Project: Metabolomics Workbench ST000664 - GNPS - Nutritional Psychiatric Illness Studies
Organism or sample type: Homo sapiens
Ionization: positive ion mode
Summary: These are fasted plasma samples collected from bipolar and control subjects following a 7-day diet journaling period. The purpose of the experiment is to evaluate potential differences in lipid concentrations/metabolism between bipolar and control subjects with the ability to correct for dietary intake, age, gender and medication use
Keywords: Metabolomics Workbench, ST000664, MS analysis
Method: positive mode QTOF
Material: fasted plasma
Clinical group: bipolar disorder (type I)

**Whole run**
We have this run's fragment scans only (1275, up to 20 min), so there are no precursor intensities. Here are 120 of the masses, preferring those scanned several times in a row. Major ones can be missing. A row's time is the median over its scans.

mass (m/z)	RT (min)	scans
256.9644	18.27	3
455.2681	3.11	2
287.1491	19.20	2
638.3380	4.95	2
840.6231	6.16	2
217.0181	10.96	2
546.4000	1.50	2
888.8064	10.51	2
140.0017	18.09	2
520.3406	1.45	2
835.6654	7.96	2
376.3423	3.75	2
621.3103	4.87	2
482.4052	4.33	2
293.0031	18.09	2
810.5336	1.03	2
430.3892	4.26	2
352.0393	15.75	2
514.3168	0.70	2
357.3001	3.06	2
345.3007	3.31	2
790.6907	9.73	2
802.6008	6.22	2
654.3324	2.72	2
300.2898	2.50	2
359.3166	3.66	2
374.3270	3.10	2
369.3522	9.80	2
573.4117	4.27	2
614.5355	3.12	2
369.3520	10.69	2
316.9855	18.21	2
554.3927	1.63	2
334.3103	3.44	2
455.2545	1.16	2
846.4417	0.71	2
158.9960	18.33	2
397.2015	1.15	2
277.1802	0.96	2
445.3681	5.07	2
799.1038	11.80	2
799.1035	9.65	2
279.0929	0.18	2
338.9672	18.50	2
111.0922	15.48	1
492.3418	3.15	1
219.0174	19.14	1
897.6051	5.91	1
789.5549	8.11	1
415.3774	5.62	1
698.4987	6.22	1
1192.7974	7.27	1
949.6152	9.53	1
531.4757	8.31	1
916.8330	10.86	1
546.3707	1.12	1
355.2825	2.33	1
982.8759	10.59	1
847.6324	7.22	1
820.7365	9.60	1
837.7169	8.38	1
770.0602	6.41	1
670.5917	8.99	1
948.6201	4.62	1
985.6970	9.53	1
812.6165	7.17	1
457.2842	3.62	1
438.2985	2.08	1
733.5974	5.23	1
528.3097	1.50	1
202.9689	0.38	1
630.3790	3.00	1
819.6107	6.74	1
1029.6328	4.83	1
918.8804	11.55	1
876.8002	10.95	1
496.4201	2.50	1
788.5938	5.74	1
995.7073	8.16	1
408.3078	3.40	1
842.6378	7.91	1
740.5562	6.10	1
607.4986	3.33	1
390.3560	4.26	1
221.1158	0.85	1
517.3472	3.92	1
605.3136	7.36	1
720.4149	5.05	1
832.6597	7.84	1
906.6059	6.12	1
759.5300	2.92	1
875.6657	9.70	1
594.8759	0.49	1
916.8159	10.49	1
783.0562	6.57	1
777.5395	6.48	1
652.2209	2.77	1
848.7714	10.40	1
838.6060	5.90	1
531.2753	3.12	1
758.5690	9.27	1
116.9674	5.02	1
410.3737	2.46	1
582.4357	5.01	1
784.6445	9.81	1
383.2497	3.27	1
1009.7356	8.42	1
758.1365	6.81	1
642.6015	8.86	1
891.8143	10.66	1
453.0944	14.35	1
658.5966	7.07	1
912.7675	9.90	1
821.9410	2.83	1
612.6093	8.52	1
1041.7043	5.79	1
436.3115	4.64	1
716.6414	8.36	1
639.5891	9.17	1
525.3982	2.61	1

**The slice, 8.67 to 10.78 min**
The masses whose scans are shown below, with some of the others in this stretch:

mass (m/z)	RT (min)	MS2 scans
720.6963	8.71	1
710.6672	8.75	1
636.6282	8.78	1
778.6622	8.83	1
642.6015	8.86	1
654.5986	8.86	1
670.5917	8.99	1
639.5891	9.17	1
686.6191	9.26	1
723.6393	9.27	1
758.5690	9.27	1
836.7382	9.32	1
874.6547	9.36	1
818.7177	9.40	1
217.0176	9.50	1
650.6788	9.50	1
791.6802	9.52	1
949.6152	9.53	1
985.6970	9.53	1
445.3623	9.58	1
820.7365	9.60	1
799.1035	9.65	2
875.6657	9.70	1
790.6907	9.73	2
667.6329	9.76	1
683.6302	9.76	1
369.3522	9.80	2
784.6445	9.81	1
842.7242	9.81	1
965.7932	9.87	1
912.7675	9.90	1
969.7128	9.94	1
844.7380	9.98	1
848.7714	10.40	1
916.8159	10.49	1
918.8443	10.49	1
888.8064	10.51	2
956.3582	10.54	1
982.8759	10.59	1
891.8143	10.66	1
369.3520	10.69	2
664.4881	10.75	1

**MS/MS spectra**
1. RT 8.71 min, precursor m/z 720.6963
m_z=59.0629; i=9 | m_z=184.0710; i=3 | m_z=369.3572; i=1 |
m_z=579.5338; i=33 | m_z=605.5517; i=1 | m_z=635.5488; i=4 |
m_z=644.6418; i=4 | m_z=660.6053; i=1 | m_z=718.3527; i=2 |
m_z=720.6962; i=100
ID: Candidate ion formulas, none certain: C45H90N3O3+, score 0.34. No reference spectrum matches.

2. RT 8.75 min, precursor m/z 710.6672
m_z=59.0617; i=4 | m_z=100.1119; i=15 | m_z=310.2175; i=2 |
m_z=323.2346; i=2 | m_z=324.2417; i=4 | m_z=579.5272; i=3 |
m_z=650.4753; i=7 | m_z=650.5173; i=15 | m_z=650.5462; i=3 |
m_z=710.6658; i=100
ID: Tentative composition C44H88NO5+.

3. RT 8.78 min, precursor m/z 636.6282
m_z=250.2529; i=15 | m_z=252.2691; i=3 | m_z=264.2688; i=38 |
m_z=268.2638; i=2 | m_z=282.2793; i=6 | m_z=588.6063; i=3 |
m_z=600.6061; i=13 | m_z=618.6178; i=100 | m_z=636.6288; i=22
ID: Fragments are those of a ceramide. Mass fits Cer 41:1;O2, C41H81NO3, as [M+H]+.
Annotated peaks: 250.2529: C17H32N+; 264.2688: C18H34N+; 282.2793: C18H36NO+; 600.6061: C41H78NO+ (loss of 2 H2O); 618.6178: C41H80NO2+ (loss of H2O); 636.6288: precursor

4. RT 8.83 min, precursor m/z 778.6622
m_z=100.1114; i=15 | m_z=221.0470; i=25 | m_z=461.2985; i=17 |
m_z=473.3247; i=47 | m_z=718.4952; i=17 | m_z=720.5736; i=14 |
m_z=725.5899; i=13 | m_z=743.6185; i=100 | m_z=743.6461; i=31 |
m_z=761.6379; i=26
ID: Mass differences fit NH3 to 761.6379. Small ions: 100.1114 C6H14N+. No confident formula. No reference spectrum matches.

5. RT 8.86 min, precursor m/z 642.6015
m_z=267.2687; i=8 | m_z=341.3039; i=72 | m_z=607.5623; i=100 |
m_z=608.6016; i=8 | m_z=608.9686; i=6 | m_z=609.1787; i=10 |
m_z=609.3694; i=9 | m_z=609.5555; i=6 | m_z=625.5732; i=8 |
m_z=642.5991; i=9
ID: [M+NH4]+ of DG 18:0_18:0, C39H76O5 (rule-based lipid annotation). The spectrum gives chain length, not branching or attachment site.
Annotated peaks: 267.2687: C18H35O+; 341.3039: C21H41O3+; 642.5991: precursor

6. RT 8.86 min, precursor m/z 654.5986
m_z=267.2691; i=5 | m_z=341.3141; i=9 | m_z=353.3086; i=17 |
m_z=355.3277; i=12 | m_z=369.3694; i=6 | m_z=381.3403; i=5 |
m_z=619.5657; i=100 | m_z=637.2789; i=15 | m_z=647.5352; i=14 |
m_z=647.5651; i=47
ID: Likely formula C40H76O5 ([M+NH4]+, ion C40H80NO5+). A better scan would help confirm this.
Annotated peaks: 267.2691: C18H35O+; 353.3086: C25H39N+•; 619.5657: C40H75O4+ (loss of H2O + NH3)

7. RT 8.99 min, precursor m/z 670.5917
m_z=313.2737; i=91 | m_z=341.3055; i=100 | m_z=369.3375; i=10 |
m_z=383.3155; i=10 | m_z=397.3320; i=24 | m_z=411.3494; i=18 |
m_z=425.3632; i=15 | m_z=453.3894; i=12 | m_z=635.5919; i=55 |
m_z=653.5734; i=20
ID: Tentative composition C40H80NO6+.
Annotated peaks: 313.2737: C19H37O3+; 341.3055: C21H41O3+; 369.3375: C23H45O3+; 383.3155: C23H43O4+; 397.3320: C24H45O4+; 411.3494: C25H47O4+; 425.3632: C26H49O4+; 653.5734: C40H77O6+ (loss of NH3)

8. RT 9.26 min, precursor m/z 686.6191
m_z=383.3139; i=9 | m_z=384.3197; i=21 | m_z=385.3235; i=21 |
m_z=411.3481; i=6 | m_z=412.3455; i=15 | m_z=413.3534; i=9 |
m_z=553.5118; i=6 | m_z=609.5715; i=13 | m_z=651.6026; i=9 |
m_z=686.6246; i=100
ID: Tentative composition C41H82NO6+. What was isolated is the M+2 isotope of that ion.

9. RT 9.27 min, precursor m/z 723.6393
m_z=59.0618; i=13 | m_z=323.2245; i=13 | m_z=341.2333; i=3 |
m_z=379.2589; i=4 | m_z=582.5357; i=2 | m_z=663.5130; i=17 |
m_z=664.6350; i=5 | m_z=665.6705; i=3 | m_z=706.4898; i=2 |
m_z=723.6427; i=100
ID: Tentative composition C47H83N2O3+. This ion alone may not settle the call.

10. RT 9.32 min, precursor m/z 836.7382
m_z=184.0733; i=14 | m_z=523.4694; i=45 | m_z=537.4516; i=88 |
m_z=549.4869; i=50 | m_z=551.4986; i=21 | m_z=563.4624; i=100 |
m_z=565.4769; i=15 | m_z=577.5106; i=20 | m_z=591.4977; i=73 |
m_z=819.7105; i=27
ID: Composition C51H98NO7+; not identified further.
Annotated peaks: 523.4694: C33H63O4+; 537.4516: C33H61O5+; 549.4869: C35H65O4+; 577.5106: C36H67NO4+•; 591.4977: C37H67O5+; 819.7105: C51H95O7+ (loss of NH3)

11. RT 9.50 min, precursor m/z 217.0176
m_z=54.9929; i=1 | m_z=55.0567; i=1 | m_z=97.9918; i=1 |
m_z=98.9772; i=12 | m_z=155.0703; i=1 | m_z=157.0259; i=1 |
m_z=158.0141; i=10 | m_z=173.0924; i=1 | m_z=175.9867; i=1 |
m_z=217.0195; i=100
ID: Probably not a sample metabolite as such: iron adduct ion, FeC10H11NO+.

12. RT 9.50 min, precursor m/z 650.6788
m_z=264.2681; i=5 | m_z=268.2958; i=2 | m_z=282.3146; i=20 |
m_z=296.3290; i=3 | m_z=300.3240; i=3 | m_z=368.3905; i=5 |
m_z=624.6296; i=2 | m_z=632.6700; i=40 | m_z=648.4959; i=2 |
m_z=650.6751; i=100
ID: Mass differences fit H2O to 632.6700. Candidate ion formulas, none certain: C43H88NO2+, score 0.95. Top candidate: [M+H]+ of C43H87NO2. Under C43H88NO2+: assigned ions: 632.6700 C43H86NO+, 368.3905 C24H50NO+, 282.3146 C19H40N+, 264.2681 C18H34N+. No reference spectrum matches.

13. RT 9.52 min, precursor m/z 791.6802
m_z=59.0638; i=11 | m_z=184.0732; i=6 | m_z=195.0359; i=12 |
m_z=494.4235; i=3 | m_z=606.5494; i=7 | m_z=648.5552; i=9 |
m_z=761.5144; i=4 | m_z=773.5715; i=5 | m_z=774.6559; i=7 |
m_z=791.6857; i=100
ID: Mass differences fit NH3 to 774.6559. No confident formula. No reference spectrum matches.

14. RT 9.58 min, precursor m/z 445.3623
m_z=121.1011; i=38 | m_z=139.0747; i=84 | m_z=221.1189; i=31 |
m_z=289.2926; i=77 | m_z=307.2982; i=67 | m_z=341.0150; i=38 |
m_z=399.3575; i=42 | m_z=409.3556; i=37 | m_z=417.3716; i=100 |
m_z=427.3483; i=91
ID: Mass differences fit CH2O2 to 399.3575. Small ions: 121.1011 C9H13+. No confident formula. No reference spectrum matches.

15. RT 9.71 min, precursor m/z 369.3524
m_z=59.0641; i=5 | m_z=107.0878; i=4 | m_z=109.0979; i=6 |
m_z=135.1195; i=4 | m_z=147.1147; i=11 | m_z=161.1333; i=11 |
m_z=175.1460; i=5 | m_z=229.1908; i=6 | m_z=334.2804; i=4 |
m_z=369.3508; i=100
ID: Composition C27H45+; not identified further.

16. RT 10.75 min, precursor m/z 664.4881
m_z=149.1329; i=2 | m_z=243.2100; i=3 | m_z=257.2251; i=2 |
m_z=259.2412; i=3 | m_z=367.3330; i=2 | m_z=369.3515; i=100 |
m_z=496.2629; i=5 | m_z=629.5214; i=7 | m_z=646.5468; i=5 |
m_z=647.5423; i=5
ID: Candidate ion formulas, none certain: C37H66N3O7+, score 0.09. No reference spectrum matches.

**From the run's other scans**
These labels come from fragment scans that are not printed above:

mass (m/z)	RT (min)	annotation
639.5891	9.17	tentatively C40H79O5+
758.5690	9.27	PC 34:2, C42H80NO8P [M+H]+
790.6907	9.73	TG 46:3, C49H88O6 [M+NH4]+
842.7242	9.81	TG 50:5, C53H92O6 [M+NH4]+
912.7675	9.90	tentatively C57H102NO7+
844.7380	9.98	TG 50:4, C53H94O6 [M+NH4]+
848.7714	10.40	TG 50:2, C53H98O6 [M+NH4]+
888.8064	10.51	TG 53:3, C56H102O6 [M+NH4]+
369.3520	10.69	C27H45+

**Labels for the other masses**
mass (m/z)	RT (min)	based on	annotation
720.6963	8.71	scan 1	not assigned
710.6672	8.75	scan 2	tentatively C44H88NO5+
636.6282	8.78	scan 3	Cer 41:1;O2, C41H81NO3 [M+H]+
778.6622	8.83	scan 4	not assigned
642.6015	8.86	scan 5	DG 18:0_18:0, C39H76O5 [M+NH4]+
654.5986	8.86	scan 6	probably C40H76O5 [M+NH4]+
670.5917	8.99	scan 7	tentatively C40H80NO6+
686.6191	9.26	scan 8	perhaps an isotope peak of C41H82NO6+
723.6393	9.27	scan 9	tentatively C47H83N2O3+
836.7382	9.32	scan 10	C51H98NO7+
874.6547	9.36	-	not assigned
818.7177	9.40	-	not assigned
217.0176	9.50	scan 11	probably an iron adduct ion
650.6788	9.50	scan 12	not assigned
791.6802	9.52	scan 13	not assigned
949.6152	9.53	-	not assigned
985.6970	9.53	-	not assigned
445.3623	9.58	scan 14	not assigned
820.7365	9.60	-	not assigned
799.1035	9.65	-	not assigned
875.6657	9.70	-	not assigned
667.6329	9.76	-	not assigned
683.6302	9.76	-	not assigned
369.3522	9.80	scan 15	probably C27H45+
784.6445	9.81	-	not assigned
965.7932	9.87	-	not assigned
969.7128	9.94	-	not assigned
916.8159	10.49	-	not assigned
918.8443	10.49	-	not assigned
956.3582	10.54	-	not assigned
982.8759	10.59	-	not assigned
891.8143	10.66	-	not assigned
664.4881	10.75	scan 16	not assigned